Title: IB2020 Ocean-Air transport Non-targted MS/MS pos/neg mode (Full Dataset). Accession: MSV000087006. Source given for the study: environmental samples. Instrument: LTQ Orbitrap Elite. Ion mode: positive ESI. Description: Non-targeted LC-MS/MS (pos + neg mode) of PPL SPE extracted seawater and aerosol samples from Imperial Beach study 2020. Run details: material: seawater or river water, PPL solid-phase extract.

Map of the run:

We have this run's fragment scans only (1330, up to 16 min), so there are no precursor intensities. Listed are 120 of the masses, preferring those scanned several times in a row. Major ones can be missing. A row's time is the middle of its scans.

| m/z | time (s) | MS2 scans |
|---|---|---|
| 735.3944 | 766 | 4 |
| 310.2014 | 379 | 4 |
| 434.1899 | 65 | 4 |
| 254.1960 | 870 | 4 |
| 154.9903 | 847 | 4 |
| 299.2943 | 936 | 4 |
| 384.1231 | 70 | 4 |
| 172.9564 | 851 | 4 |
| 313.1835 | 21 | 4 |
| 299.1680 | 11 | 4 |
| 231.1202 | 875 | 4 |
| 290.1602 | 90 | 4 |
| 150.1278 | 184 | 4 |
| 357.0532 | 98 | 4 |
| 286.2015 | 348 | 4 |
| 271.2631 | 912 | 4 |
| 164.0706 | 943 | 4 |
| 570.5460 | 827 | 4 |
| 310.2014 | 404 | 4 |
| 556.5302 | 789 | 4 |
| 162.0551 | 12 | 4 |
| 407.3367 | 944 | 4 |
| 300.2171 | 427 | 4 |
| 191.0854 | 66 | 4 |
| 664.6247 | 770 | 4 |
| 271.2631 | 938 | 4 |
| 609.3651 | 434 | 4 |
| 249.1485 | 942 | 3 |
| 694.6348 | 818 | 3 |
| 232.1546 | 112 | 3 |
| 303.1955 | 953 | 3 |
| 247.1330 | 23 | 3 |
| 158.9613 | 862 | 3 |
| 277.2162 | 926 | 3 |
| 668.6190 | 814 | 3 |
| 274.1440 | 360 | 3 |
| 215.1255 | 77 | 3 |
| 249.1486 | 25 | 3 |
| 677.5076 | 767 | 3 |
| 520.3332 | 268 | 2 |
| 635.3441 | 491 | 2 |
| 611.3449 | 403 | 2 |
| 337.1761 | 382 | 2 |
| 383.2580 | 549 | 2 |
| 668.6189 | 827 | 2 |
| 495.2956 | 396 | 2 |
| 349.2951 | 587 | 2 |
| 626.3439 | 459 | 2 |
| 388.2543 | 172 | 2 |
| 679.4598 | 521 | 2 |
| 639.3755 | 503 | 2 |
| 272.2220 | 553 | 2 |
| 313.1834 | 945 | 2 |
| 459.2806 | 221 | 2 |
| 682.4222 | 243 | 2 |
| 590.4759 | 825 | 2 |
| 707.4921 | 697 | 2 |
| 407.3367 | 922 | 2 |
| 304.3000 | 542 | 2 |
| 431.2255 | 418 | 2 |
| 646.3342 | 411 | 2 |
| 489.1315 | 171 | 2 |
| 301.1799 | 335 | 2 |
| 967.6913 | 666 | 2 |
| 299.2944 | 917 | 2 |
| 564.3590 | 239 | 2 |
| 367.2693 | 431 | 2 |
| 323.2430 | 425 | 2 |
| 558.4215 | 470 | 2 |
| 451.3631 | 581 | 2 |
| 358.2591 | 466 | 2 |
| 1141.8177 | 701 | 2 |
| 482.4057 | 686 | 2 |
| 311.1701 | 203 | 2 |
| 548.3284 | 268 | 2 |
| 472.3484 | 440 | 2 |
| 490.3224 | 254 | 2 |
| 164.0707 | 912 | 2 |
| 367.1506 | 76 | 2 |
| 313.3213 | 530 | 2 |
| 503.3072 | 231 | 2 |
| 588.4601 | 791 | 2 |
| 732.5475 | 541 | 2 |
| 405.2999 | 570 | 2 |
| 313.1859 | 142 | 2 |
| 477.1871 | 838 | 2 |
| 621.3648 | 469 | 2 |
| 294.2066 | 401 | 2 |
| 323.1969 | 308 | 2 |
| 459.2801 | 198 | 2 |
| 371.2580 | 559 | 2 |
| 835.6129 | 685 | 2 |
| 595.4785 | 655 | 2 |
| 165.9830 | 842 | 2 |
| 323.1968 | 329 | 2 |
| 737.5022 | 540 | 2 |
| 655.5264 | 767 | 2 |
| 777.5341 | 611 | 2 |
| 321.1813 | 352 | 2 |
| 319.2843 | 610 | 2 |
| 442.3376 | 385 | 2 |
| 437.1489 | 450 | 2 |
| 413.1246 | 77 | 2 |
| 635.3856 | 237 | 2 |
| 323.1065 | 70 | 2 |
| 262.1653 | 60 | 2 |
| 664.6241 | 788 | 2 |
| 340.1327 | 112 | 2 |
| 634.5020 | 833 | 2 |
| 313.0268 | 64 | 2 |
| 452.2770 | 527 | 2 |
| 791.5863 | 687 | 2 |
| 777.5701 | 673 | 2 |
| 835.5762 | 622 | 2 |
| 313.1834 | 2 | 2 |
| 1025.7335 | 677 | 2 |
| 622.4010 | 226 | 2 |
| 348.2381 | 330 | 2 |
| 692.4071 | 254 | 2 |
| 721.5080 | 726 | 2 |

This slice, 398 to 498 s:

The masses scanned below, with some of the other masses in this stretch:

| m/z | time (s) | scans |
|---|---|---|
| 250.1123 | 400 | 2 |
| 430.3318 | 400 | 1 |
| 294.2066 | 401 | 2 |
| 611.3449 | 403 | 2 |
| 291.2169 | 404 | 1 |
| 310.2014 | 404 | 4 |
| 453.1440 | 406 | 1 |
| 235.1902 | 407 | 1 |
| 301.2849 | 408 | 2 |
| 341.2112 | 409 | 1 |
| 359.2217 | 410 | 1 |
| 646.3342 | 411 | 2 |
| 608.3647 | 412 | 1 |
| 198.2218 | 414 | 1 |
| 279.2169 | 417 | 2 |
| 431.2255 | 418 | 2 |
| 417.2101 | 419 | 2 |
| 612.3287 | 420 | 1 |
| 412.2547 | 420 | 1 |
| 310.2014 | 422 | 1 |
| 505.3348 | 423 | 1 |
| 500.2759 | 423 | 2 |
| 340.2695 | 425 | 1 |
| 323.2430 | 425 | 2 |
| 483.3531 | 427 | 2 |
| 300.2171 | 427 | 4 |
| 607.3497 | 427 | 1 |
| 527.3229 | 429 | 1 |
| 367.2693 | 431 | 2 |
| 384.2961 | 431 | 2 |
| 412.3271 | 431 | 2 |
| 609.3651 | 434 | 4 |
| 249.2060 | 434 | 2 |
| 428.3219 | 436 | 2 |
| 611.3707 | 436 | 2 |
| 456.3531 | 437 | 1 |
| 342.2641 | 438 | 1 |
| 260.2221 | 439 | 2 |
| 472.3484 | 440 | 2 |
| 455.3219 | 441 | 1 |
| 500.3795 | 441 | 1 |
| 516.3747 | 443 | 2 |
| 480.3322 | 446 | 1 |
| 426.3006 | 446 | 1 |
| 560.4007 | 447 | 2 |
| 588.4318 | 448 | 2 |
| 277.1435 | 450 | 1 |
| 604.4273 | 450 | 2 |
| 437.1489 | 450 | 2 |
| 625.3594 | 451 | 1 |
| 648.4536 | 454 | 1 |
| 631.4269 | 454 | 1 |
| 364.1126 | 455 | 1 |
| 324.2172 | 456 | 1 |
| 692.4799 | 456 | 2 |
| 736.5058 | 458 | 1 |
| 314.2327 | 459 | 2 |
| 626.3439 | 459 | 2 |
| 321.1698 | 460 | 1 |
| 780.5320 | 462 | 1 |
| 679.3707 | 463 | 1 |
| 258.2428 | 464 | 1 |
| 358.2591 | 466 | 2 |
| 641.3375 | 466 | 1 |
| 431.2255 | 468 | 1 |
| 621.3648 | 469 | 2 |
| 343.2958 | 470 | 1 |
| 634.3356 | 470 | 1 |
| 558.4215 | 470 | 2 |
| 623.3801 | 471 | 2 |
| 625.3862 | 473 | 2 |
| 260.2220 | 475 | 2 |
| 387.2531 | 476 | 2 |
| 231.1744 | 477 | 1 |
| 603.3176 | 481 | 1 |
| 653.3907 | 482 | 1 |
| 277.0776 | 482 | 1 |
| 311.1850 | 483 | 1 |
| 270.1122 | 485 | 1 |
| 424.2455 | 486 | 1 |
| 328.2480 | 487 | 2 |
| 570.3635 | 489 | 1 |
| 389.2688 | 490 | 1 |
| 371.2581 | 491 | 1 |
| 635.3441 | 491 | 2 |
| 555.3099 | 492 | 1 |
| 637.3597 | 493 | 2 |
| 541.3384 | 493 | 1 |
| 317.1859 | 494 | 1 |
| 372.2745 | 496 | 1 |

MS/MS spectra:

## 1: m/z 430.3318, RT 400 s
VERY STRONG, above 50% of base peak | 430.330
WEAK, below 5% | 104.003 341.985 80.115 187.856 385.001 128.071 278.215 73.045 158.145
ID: Tentative composition C27H44NO3+.

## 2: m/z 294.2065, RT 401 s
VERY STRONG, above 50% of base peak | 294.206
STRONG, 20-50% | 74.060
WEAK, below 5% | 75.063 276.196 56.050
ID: Ion C17H28NO3+, likely [M+H]+ of C17H27NO3; structure open. Estimated probability 0.98.
Assigned peaks:
294.206 = C17H28NO3+ (precursor)
74.060 = C3H8NO+
Candidates for C17H27NO3 [M+H]+, with the chance of each:
C=C1CCCC2(C)CC3OC(=O)C(CNCCO)C3CC12 (in silico), p=0.16
none of these, p=0.84

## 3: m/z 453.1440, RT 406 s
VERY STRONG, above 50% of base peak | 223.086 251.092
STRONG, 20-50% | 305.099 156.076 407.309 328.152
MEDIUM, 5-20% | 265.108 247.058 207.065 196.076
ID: Tentative composition C22H22ClN6O3+. Estimated probability 0.58.
Assigned peaks:
328.152 = C17H20N4O3+•
251.092 = C14H11N4O+
247.058 = C8H12ClN4O3+
223.086 = C14H11N2O+
196.076 = C13H10NO+
156.076 = C6H10N3O2+
Candidates for C22H21ClN6O3 [M+H]+, with the chance of each:
CCCCc1nc(Cl)c(C(=O)O)n1Cc1ccc(-c2ccc(O)cc2-c2nn[nH]n2)cc1, p=0.07
CC(=O)CCc1nc(Cl)c(CO)n1Cc1ccc(-c2ccccc2-c2nn[nH]n2)c(O)c1 (in silico), p=0.05
CCCC(O)c1nc(Cl)c(C=O)n1Cc1ccc(-c2ccccc2-c2nn[nH]n2)cc1O (in silico), p=0.04
none of these, p=0.84

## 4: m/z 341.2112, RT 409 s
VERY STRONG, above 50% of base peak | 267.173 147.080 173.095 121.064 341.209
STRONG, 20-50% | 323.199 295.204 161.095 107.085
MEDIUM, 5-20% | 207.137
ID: Composition C22H29O3+; not identified further. Estimated probability 1.00.
Assigned peaks:
341.209 = C22H29O3+ (precursor)
323.199 = C22H27O2+ (H2O lost)
295.204 = C21H27O+ (CH2O2 lost)
267.173 = C19H23O+ (C3H6O2 lost)
207.137 = C13H19O2+
173.095 = C12H13O+
161.095 = C11H13O+
147.080 = C10H11O+
121.064 = C8H9O+
107.085 = C8H11+

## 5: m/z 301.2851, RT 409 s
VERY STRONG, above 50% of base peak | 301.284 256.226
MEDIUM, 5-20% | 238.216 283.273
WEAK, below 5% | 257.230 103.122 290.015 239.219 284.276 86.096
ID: Ion C17H37N2O2+, likely [M+H]+ of C17H36N2O2; structure open. Estimated probability 0.88.
Assigned peaks:
301.284 = C17H37N2O2+ (precursor)
283.273 = C17H35N2O+ (H2O lost)
256.226 = C15H30NO2+ (C2H7N lost)
238.216 = C15H28NO+
103.122 = C5H15N2+

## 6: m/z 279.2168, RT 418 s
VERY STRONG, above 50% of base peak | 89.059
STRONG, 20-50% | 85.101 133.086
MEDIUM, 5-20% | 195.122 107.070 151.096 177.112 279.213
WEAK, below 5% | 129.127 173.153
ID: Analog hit: Tetraethyleneglycol monobutyl ether | CCCCOCCOCCOCCOCCO | [M+H]+ | delta +28.0313 | +C2H4. Formula C14H30O5, [M+H]+.
Assigned peaks:
279.213 = C14H31O5+ (precursor)
195.122 = C8H19O5+ (C6H12 lost)
177.112 = C8H17O4+
173.153 = C10H21O2+
151.096 = C6H15O4+
133.086 = C6H13O3+
129.127 = C8H17O+
107.070 = C4H11O3+
89.059 = C4H9O2+
85.101 = C6H13+

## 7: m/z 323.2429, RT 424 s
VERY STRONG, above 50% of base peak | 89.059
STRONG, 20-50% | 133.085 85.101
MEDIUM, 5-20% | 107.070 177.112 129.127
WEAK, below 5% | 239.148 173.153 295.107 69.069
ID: Ion C16H35O6+, likely [M+H]+ of C16H34O6; structure open. Estimated probability 0.99.
Assigned peaks:
239.148 = C10H23O6+ (C6H12 lost)
177.112 = C8H17O4+
173.153 = C10H21O2+
133.085 = C6H13O3+
129.127 = C8H17O+
107.070 = C4H11O3+
89.059 = C4H9O2+
85.101 = C6H13+
Candidates for C16H34O6 [M+H]+, with the chance of each:
2-[2-[2-[2-(2-hexoxyethoxy)ethoxy]ethoxy]ethoxy]ethanol, CCCCCCOCCOCCOCCOCCOCCO, p=0.49
CC(C)CCCOCCOCCOCCOCCOCCO, p=0.13
CCC(C)CCOCCOCCOCCOCCOCCO, p=0.10
none of these, p=0.28

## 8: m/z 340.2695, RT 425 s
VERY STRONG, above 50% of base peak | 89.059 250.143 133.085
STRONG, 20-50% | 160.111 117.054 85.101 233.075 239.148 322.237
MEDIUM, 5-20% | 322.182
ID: Comes out with scan 7, and the two masses fit one molecule, C16H34O6, as [M+H]+ there and [M+NH4]+ here. That would make the ion C16H38NO6+.
Assigned peaks:
239.148 = C10H23O6+
160.111 = C11H14N+
133.085 = C6H13O3+
117.054 = C5H9O3+
89.059 = C4H9O2+
85.101 = C6H13+

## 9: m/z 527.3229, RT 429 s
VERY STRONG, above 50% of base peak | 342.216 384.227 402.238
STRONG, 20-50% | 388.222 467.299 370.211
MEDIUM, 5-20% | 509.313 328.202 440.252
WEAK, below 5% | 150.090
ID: Precursor loses C2H4O2 to 467.299. Tentative formulas, best first: C29H43N4O5+ 0.19.

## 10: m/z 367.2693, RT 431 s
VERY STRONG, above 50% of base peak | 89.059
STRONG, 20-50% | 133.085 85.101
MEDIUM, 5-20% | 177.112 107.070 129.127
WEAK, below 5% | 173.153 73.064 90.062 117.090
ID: Ion C18H39O7+, likely [M+H]+ of C18H38O7; structure open. Estimated probability 0.99.
Assigned peaks:
177.112 = C8H17O4+
173.153 = C10H21O2+
133.085 = C6H13O3+
129.127 = C8H17O+
107.070 = C4H11O3+
89.059 = C4H9O2+
85.101 = C6H13+
Candidates for C18H38O7 [M+H]+, with the chance of each:
CCC(C)CCOCCOCCOCCOCCOCCOCCO, p=0.09
CCCCCCOCCOCCOCCOCCOCCOCCO, p=0.08
none of these, p=0.83

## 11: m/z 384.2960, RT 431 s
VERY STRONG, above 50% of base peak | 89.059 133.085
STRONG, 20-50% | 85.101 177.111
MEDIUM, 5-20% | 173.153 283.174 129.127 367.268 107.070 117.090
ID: Elutes with scan 10, and together they fit one molecule, C18H38O7, as [M+H]+ there and [M+NH4]+ here. That would make the ion C18H42NO7+.
Assigned peaks:
367.268 = C18H39O7+ (NH3 lost)
283.174 = C12H27O7+
177.111 = C8H17O4+
173.153 = C10H21O2+
133.085 = C6H13O3+
129.127 = C8H17O+
117.090 = C6H13O2+
107.070 = C4H11O3+
89.059 = C4H9O2+
85.101 = C6H13+
Candidates for C18H38O7 [M+NH4]+, with the chance of each:
CCCCCCOCCOCCOCCOCCOCCOCCO, p=0.16
CCC(C)CCOCCOCCOCCOCCOCCOCCO, p=0.10
CC(C)CCCOCCOCCOCCOCCOCCOCCO (in silico), p=0.04
none of these, p=0.70

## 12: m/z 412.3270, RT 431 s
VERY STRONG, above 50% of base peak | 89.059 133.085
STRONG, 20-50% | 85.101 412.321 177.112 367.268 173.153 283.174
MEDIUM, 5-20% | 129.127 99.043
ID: Precursor loses C2H7N to 367.268. By mass alone: 173.153 C10H21O2+, 133.085 C6H13O3+, 129.127 C8H17O+, 89.059 C4H9O2+, 85.101 C6H13+.

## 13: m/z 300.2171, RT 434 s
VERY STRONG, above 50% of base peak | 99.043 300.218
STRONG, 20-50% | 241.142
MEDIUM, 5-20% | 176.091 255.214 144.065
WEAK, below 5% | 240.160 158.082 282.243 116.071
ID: Precursor loses C3H9N to 241.142. Tentative formulas, best first: C16H30NO4+ 0.79. The first would be C16H29NO4 as [M+H]+. If C16H30NO4+: fragments: 241.142 C13H21O4+, 176.091 C7H14NO4+, 144.065 C6H10NO3+, 99.043 C5H7O2+.

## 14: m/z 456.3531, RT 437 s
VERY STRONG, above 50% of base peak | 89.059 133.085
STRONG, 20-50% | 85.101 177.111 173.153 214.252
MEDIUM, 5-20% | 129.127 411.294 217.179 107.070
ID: Tentative composition C22H50NO8+. Estimated probability 0.59.
Assigned peaks:
411.294 = C20H43O8+ (C2H7N lost)
217.179 = C12H25O3+
214.252 = C14H32N+
177.111 = C8H17O4+
173.153 = C10H21O2+
133.085 = C6H13O3+
129.127 = C8H17O+
107.070 = C4H11O3+
89.059 = C4H9O2+
85.101 = C6H13+

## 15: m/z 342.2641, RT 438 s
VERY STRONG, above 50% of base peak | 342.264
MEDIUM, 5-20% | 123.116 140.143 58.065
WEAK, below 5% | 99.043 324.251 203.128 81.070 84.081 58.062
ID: Composition C19H36NO4+; not identified further. Estimated probability 1.00. Class: Fatty Acyls.
Assigned peaks:
342.264 = C19H36NO4+ (precursor)
324.251 = C19H34NO3+ (H2O lost)
203.128 = C10H19O4+
140.143 = C9H18N+
123.116 = C9H15+
99.043 = C5H7O2+
84.081 = C5H10N+
81.070 = C6H9+
58.065 = C3H8N+

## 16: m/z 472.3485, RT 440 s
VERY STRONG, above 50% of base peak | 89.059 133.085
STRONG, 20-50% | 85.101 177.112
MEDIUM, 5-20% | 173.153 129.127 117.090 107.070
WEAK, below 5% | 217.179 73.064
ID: [M+NH4]+ of C22H46O9; best candidate, uncertain: CCCCCCOCCOCCOCCOCCOCCOCCOCCOCCO. Estimated probability 0.59. Class: Organooxygen compounds.
Assigned peaks:
217.179 = C12H25O3+
177.112 = C8H17O4+
173.153 = C10H21O2+
133.085 = C6H13O3+
129.127 = C8H17O+
117.090 = C6H13O2+
107.070 = C4H11O3+
89.059 = C4H9O2+
85.101 = C6H13+
73.064 = C4H9O+
Candidates for C22H46O9 [M+NH4]+, with the chance of each:
CCCCCCOCCOCCOCCOCCOCCOCCOCCOCCO, p=0.59
CCC(C)CCOCCOCCOCCOCCOCCOCCOCCOCCO, p=0.08
none of these, p=0.33

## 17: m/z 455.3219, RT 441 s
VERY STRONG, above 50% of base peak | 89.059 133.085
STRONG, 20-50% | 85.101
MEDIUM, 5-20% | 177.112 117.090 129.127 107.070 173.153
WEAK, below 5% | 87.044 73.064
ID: Elutes with scan 16, and the two masses fit one molecule, C22H46O9, as [M+NH4]+ there and [M+H]+ here. So this ion is probably C22H47O9+.
Assigned peaks:
177.112 = C8H17O4+
173.153 = C10H21O2+
133.085 = C6H13O3+
129.127 = C8H17O+
117.090 = C6H13O2+
107.070 = C4H11O3+
89.059 = C4H9O2+
87.044 = C4H7O2+
85.101 = C6H13+
73.064 = C4H9O+

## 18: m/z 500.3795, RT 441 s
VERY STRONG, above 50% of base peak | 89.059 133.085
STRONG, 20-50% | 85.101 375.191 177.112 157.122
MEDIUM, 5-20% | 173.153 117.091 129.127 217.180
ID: Ion C24H54NO9+, likely [M+NH4]+ of C24H50O9; structure open. Estimated probability 0.98.
Assigned peaks:
217.180 = C12H25O3+
177.112 = C8H17O4+
173.153 = C10H21O2+
157.122 = C9H17O2+
133.085 = C6H13O3+
129.127 = C8H17O+
117.091 = C6H13O2+
89.059 = C4H9O2+
85.101 = C6H13+
Candidates for C24H50O9 [M+NH4]+, with the chance of each:
CCCCCCOCCOCCOCCOCCOCCOCCOCCOCCOCC, p=0.35
CCCCCCCCOCCOCCOCCOCCOCCOCCOCCOCCO, p=0.03
none of these, p=0.62

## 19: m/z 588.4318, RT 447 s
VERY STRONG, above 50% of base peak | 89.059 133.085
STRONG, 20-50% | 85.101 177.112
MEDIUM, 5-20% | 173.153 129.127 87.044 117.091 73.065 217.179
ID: Ion C28H62NO11+, likely [M+NH4]+ of C28H58O11; structure open. Estimated probability 0.94.
Assigned peaks:
217.179 = C12H25O3+
177.112 = C8H17O4+
173.153 = C10H21O2+
133.085 = C6H13O3+
129.127 = C8H17O+
117.091 = C6H13O2+
89.059 = C4H9O2+
87.044 = C4H7O2+
85.101 = C6H13+
73.065 = C4H9O+
Candidates for C28H58O11 [M+NH4]+, with the chance of each:
CCCCCCOCCOCCOCCOCCOCCOCCOCCOCCOCCOCCOCC, p=0.13
CCCCCCCCOCCOCCOCCOCCOCCOCCOCCOCCOCCOCCO, p=0.04
none of these, p=0.83

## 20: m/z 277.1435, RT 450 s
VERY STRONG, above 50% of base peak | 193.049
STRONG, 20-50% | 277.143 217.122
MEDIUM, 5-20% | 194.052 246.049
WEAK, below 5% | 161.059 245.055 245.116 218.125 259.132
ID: Composition C16H21O4+; not identified further. Estimated probability 0.98.
Assigned peaks:
277.143 = C16H21O4+ (precursor)
217.122 = C14H17O2+ (C2H4O2 lost)
193.049 = C10H9O4+ (C6H12 lost)

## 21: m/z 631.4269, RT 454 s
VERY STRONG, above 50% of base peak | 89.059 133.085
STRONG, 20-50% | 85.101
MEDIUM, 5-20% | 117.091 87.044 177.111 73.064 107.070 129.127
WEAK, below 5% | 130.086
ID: [M+H]+ of C30H62O13; best candidate, uncertain: CCCCCCOCCOCCOCCOCCOCCOCCOCCOCCOCCOCCOCCOCCO. Estimated probability 0.53.
Assigned peaks:
177.111 = C8H17O4+
133.085 = C6H13O3+
129.127 = C8H17O+
117.091 = C6H13O2+
107.070 = C4H11O3+
89.059 = C4H9O2+
87.044 = C4H7O2+
85.101 = C6H13+
73.064 = C4H9O+
Candidates for C30H62O13 [M+H]+, with the chance of each:
CCCCCCOCCOCCOCCOCCOCCOCCOCCOCCOCCOCCOCCOCCO, p=0.53
none of these, p=0.47

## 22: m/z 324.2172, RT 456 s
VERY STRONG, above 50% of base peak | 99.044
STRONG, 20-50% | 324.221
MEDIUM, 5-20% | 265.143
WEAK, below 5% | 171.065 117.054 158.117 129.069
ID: Composition C18H30NO4+; not identified further. Estimated probability 1.00.
Assigned peaks:
265.143 = C15H21O4+ (C3H9N lost)
99.044 = C5H7O2+

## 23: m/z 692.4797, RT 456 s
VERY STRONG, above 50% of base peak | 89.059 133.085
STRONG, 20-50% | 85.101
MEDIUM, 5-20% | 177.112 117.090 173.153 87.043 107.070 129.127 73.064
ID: Ion C32H70NO14+, likely [M+NH4]+ of C32H66O14; structure open. Estimated probability 0.94. Class: Organooxygen compounds.
Assigned peaks:
177.112 = C8H17O4+
173.153 = C10H21O2+
133.085 = C6H13O3+
129.127 = C8H17O+
117.090 = C6H13O2+
107.070 = C4H11O3+
89.059 = C4H9O2+
87.043 = C4H7O2+
85.101 = C6H13+
73.064 = C4H9O+
Candidates for C32H66O14 [M+NH4]+, with the chance of each:
CCCCCCOCCOCCOCCOCCOCCOCCOCCOCCOCCOCCOCCOCCOCCO (in silico), p=0.16
none of these, p=0.84

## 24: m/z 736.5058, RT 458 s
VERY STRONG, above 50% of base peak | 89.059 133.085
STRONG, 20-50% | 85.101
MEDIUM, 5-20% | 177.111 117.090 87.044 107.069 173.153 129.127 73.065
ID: Ion C34H74NO15+, likely [M+NH4]+ of C34H70O15; structure open. Estimated probability 0.86.
Assigned peaks:
177.111 = C8H17O4+
173.153 = C10H21O2+
133.085 = C6H13O3+
129.127 = C8H17O+
117.090 = C6H13O2+
107.069 = C4H11O3+
89.059 = C4H9O2+
87.044 = C4H7O2+
85.101 = C6H13+
73.065 = C4H9O+
Candidates for C34H70O15 [M+NH4]+, with the chance of each:
CCCCCCOCCOCCOCCOCCOCCOCCOCCOCCOCCOCCOCCOCCOCCOCCO (in silico), p=0.16
none of these, p=0.84

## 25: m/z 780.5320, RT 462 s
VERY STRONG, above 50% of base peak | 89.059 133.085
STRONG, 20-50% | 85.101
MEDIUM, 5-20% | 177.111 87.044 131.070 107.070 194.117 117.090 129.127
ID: Ion C36H78NO16+, likely [M+NH4]+ of C36H74O16; structure open. Estimated probability 0.92. Class: Organooxygen compounds.
Assigned peaks:
194.117 = C11H16NO2+
177.111 = C8H17O4+
133.085 = C6H13O3+
131.070 = C6H11O3+
129.127 = C8H17O+
117.090 = C6H13O2+
107.070 = C4H11O3+
89.059 = C4H9O2+
87.044 = C4H7O2+
85.101 = C6H13+
Candidates for C36H74O16 [M+NH4]+, with the chance of each:
CCCCCCOCCOCCOCCOCCOCCOCCOCCOCCOCCOCCOCCOCCOCCOCCOCCO, p=0.48
none of these, p=0.52

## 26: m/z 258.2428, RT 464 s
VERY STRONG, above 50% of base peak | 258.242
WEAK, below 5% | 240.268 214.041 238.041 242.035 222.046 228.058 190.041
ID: Composition C15H32NO2+; not identified further. A better scan would help confirm this.

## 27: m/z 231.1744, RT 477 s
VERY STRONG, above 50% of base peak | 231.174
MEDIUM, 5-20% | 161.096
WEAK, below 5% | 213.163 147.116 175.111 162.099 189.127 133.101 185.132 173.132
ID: Composition C16H23O+; not identified further. Estimated probability 0.99.
Assigned peaks:
231.174 = C16H23O+ (precursor)
213.163 = C16H21+ (H2O lost)
189.127 = C13H17O+ (C3H6 lost)
185.132 = C14H17+ (C2H6O lost)
175.111 = C12H15O+ (C4H8 lost)
161.096 = C11H13O+ (C5H10 lost)
147.116 = C11H15+ (C5H8O lost)
133.101 = C10H13+ (C6H10O lost)

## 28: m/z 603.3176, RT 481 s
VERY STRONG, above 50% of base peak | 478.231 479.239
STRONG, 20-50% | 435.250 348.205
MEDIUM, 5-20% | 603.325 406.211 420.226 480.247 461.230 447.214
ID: Composition C34H43N4O6+; not identified further. Estimated probability 0.97. Class: Tetrapyrroles and derivatives.
Assigned peaks:
480.247 = C27H34N3O5+
478.231 = C27H32N3O5+
461.230 = C29H33O5+
420.226 = C25H30N3O3+
406.211 = C24H28N3O3+
348.205 = C22H26N3O+

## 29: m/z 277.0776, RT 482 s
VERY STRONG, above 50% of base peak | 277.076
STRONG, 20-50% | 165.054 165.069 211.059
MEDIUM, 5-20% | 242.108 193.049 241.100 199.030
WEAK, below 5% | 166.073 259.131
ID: Probably not a sample metabolite as such: calcium adduct ion, CaC10H21O4S+. Estimated probability 0.54.

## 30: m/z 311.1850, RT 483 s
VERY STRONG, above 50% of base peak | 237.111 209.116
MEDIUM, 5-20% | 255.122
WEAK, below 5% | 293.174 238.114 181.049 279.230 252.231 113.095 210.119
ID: Ion C17H27O5+, likely [M+H]+ of C17H26O5; structure open. Estimated probability 0.82.
Assigned peaks:
255.122 = C13H19O5+ (C4H8 lost)
237.111 = C13H17O4+ (C4H10O lost)
209.116 = C12H17O3+

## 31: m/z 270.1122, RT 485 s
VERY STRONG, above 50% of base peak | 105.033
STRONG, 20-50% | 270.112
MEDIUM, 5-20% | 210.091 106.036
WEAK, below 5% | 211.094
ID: Ion C16H16NO3+, likely [M+H]+ of C16H15NO3; structure open. Estimated probability 0.78.
Assigned peaks:
270.112 = C16H16NO3+ (precursor)
210.091 = C14H12NO+ (C2H4O2 lost)
105.033 = C7H5O+
Candidates for C16H15NO3 [M+H]+, with the chance of each:
methyl 5-benzoyl-2,3-dihydro-1H-pyrrolizine-1-carboxylate, COC(=O)C1CCn2c(C(=O)c3ccccc3)ccc21, p=0.18
methyl 1-benzoyl-2,3-dihydropyrrolizine-1-carboxylate, COC(=O)C1(C(=O)c2ccccc2)CCn2cccc21, p=0.03
none of these, p=0.79

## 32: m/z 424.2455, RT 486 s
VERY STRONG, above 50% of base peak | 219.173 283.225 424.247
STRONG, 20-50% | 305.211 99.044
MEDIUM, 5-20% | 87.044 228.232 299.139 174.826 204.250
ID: [M+H]+ of LPE 14:1, C19H38NO7P (rule-based lipid annotation).
Assigned peaks:
424.247 = C19H39NO7P+ (precursor)
283.225 = C17H31O3+
219.173 = C15H23O+
99.044 = C5H7O2+
87.044 = C4H7O2+

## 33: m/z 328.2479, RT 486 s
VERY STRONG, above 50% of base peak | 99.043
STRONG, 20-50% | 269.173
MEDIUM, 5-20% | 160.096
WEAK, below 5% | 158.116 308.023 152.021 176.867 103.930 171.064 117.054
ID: Precursor loses C3H9N to 269.173. Tentative formulas, best first: C18H34NO4+ 0.73. If C18H34NO4+: peaks explained: 269.173 C15H25O4+, 160.096 C7H14NO3+, 99.043 C5H7O2+.

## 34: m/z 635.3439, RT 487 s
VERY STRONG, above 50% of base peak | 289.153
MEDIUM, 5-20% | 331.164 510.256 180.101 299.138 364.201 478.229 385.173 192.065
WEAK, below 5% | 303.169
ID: Ion C35H47N4O7+, likely [M+H]+ of C35H46N4O7; structure open. Estimated probability 0.96.
Assigned peaks:
510.256 = C28H36N3O6+
385.173 = C21H25N2O5+
364.201 = C22H26N3O2+
331.164 = C18H23N2O4+
303.169 = C17H23N2O3+
299.138 = C17H19N2O3+
289.153 = C16H21N2O3+
192.065 = C10H10NO3+
180.101 = C10H14NO2+

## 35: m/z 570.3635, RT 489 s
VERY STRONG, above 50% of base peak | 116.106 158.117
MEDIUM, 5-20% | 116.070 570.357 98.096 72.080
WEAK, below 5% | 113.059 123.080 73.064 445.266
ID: Composition C30H52NO9+; not identified further. Estimated probability 0.98. Class: Organooxygen compounds.
Assigned peaks:
570.357 = C30H52NO9+ (precursor)
158.117 = C8H16NO2+
116.106 = C6H14NO+
116.070 = C5H10NO2+
98.096 = C6H12N+
72.080 = C4H10N+

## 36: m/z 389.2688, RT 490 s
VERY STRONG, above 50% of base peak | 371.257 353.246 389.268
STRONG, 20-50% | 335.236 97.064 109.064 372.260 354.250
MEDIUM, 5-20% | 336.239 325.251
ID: Tentatively 12beta-Hydroxy-3-oxochol-4-en-24-oic Acid, CC(CCC(=O)O)C1CCC2C3CCC4=CC(=O)CCC4(C)C3CC(O)C12C or a related isomer (C24H36O4, [M+H]+). Estimated probability 0.51. Class: Steroids and steroid derivatives.
Assigned peaks:
389.268 = C24H37O4+ (precursor)
371.257 = C24H35O3+ (H2O lost)
353.246 = C24H33O2+ (2 H2O lost)
335.236 = C24H31O+ (3 H2O lost)
325.251 = C23H33O+ (CH2O2 + H2O lost)
109.064 = C7H9O+
97.064 = C6H9O+
Candidates for C24H36O4 [M+H]+, with the chance of each:
12beta-Hydroxy-3-oxochol-4-en-24-oic Acid, CC(CCC(=O)O)C1CCC2C3CCC4=CC(=O)CCC4(C)C3CC(O)C12C, p=0.34
6beta-Hydroxy-3-oxochol-4-en-24-oic Acid, CC(CCC(=O)O)C1CCC2C3CC(O)C4=CC(=O)CCC4(C)C3CCC12C, p=0.05
none of these, p=0.61

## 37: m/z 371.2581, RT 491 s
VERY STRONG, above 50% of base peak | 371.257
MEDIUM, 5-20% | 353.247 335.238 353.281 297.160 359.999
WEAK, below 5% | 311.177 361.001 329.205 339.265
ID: Tentative composition C24H35O3+.

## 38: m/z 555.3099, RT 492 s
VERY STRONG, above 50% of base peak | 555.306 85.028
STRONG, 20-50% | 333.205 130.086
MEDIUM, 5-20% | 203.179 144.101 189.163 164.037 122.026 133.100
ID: Tentative formulas, best first: C28H47N2O7S+ 0.66. If C28H47N2O7S+: fragment formulas: 333.205 C20H29O4+, 203.179 C15H23+, 189.163 C14H21+, 164.037 C5H10NO3S+, 144.101 C7H14NO2+, 133.100 C10H13+, 130.086 C6H12NO2+, 122.026 C3H8NO2S+, 85.028 C4H5O2+.

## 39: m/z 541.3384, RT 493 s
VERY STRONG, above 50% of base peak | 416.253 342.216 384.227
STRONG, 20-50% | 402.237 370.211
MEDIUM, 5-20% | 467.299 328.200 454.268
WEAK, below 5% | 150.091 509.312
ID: Ion C30H45N4O5+, likely [M+H]+ of C30H44N4O5; structure open. Estimated probability 0.90.
Assigned peaks:
467.299 = C27H39N4O3+ (C3H6O2 lost)
454.268 = C26H36N3O4+ (C4H9NO lost)
416.253 = C23H34N3O4+
402.237 = C22H32N3O4+
384.227 = C22H30N3O3+
370.211 = C21H28N3O3+
342.216 = C20H28N3O2+
328.200 = C19H26N3O2+
150.091 = C9H12NO+

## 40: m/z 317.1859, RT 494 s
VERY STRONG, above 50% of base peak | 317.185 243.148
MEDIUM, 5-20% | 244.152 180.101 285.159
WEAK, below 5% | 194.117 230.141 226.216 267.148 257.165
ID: Tentatively CCC1=C(C)C(=O)NC1=Cc1[nH]c(C)c(CCC(=O)OC)c1C or a related isomer (C18H24N2O3, [M+H]+). Estimated probability 0.51.
Assigned peaks:
317.185 = C18H25N2O3+ (precursor)
285.159 = C17H21N2O2+ (CH4O lost)
243.148 = C15H19N2O+ (C3H6O2 lost)
180.101 = C10H14NO2+
Candidates for C18H24N2O3 [M+H]+, with the chance of each:
CCC1=C(C)C(=O)NC1=Cc1[nH]c(C)c(CCC(=O)OC)c1C, p=0.14
CCC1=C(C)C(=O)NC1=Cc1[nH]c(C)c(C)c1CCC(=O)OC, p=0.04
none of these, p=0.82

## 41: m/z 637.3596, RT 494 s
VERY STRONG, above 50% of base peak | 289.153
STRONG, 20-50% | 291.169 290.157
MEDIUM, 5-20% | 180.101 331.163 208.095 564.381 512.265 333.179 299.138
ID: Tentative composition C35H49N4O7+. Estimated probability 0.72.
Assigned peaks:
512.265 = C32H36N2O4+•
333.179 = C18H25N2O4+
331.163 = C18H23N2O4+
299.138 = C17H19N2O3+
291.169 = C16H23N2O3+
289.153 = C16H21N2O3+
208.095 = C11H14NO3+
180.101 = C10H14NO2+

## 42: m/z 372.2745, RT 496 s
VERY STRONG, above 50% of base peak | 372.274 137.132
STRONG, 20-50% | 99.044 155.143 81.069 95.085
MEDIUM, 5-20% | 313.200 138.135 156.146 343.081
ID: Tentative composition C20H38NO5+. Estimated probability 0.88.
Assigned peaks:
372.274 = C20H38NO5+ (precursor)
313.200 = C17H29O5+ (C3H9N lost)
155.143 = C10H19O+
137.132 = C10H17+
99.044 = C5H7O2+
95.085 = C7H11+
81.069 = C6H9+

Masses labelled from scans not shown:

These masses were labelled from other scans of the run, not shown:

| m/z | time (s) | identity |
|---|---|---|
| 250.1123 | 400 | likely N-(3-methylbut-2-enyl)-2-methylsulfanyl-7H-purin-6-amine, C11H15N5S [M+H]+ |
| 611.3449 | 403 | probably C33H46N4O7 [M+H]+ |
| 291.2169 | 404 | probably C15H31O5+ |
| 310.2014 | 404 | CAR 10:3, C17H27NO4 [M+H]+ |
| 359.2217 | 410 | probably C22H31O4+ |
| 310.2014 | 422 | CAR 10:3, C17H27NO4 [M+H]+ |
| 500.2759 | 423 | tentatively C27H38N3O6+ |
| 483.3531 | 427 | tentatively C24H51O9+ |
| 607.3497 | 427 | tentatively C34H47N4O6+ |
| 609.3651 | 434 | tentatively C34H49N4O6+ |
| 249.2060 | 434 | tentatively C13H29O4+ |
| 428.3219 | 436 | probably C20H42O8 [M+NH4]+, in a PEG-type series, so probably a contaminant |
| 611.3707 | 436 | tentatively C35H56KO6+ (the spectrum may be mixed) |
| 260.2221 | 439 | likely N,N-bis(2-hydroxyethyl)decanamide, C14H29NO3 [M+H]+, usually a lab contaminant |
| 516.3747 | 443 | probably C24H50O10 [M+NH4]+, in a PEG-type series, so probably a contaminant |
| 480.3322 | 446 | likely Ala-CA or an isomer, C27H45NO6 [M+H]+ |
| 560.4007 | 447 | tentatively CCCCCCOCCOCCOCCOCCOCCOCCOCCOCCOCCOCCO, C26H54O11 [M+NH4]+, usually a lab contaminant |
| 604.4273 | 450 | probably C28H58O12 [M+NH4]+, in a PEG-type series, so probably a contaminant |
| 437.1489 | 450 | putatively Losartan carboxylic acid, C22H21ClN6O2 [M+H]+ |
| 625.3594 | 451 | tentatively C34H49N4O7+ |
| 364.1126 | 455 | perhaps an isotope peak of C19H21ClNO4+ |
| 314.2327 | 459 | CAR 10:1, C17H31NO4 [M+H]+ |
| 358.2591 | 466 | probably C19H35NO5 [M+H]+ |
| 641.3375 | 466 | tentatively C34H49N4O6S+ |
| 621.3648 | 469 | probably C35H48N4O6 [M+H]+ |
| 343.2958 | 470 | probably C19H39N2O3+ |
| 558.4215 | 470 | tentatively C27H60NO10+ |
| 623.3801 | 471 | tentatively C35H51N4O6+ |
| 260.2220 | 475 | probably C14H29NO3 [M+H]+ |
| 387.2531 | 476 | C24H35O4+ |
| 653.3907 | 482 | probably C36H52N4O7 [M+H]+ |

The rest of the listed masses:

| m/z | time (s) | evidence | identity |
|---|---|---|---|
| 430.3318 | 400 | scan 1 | tentatively C27H44NO3+ |
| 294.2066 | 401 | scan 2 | probably C17H27NO3 [M+H]+ |
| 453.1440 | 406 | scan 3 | tentatively C22H22ClN6O3+ |
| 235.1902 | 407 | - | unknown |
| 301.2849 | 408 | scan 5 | probably C17H36N2O2 [M+H]+ |
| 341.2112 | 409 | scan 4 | C22H29O3+ |
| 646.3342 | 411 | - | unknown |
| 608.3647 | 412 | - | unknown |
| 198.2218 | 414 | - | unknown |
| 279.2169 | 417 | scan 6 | probably C14H30O5 [M+H]+ |
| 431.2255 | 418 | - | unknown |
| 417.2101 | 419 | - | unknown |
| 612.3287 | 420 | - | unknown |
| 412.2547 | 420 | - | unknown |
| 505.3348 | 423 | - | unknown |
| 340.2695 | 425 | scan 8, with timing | probably [M+NH4]+ of the molecule that gives 323.2430 (C16H34O6) |
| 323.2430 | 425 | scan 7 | probably C16H34O6 [M+H]+ |
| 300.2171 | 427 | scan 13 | unknown |
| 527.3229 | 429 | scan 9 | unknown |
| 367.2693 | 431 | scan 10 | probably C18H38O7 [M+H]+ |
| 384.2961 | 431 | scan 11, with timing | probably [M+NH4]+ of the molecule that gives 367.2693 (C18H38O7) |
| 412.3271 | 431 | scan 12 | unknown |
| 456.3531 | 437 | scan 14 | tentatively C22H50NO8+ |
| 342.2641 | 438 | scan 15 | C19H36NO4+ |
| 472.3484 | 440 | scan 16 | tentatively CCCCCCOCCOCCOCCOCCOCCOCCOCCOCCO, C22H46O9 [M+NH4]+, usually a lab contaminant |
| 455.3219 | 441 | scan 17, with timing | probably [M+H]+ of the molecule that gives 472.3484 (tentatively CCCCCCOCCOCCOCCOCCOCCOCCOCCOCCO), usually a lab contaminant |
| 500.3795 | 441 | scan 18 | probably C24H50O9 [M+NH4]+ |
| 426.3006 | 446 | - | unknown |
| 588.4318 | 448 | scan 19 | probably C28H58O11 [M+NH4]+ |
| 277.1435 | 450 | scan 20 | C16H21O4+ |
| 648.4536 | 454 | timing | probably [M+NH4]+ of the molecule that gives 631.4269 (tentatively CCCCCCOCCOCCOCCOCCOCCOCCOCCOCCOCCOCCOCCOCCO), usually a lab contaminant |
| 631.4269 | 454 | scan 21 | tentatively CCCCCCOCCOCCOCCOCCOCCOCCOCCOCCOCCOCCOCCOCCO, C30H62O13 [M+H]+, usually a lab contaminant |
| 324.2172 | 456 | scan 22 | C18H30NO4+ |
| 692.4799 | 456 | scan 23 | probably C32H66O14 [M+NH4]+, in a PEG-type series, so probably a contaminant |
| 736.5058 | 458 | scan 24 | probably C34H70O15 [M+NH4]+, in a PEG-type series, so probably a contaminant |
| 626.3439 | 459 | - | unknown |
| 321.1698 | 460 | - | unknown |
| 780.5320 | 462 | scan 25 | probably C36H74O16 [M+NH4]+, in a PEG-type series, so probably a contaminant |
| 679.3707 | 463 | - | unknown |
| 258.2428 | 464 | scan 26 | probably C15H32NO2+ |
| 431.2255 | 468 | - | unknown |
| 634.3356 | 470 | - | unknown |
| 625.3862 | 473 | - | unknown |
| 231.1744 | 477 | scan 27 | C16H23O+ |
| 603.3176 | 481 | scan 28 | C34H43N4O6+ |
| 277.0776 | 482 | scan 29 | probably a calcium adduct ion |
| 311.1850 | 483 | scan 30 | probably C17H26O5 [M+H]+ |
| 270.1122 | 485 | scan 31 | probably C16H15NO3 [M+H]+ |
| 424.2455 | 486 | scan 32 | LPE 14:1, C19H38NO7P [M+H]+ |
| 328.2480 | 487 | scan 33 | unknown |
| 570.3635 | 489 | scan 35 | C30H52NO9+ |
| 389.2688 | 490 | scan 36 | tentatively 12beta-Hydroxy-3-oxochol-4-en-24-oic Acid or an isomer, C24H36O4 [M+H]+ |
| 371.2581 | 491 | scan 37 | tentatively C24H35O3+ |
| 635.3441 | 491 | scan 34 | probably C35H46N4O7 [M+H]+ |
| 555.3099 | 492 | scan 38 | unknown |
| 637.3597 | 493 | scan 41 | tentatively C35H49N4O7+ |
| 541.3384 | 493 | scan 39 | probably C30H44N4O5 [M+H]+ |
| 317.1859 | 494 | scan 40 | tentatively CCC1=C(C)C(=O)NC1=Cc1[nH]c(C)c(CCC(=O)OC)c1C or an isomer, C18H24N2O3 [M+H]+ |
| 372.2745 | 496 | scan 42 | tentatively C20H38NO5+ |

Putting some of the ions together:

- At 425 s, 2 masses probably come from one molecule, C16H34O6: 323.2430 [M+H]+ and 340.2695 [M+NH4]+.
- At 431 s, 2 masses probably come from one molecule, C18H38O7: 367.2693 [M+H]+ and 384.2961 [M+NH4]+.
- At 440 s, 2 masses probably come from one molecule, tentatively CCCCCCOCCOCCOCCOCCOCCOCCOCCOCCO (C22H46O9), usually a lab contaminant: 472.3484 [M+NH4]+ and 455.3219 [M+H]+.
- At 454 s, 2 masses probably come from one molecule, tentatively CCCCCCOCCOCCOCCOCCOCCOCCOCCOCCOCCOCCOCCOCCO (C30H62O13), usually a lab contaminant: 631.4269 [M+H]+ and 648.4536 [M+NH4]+.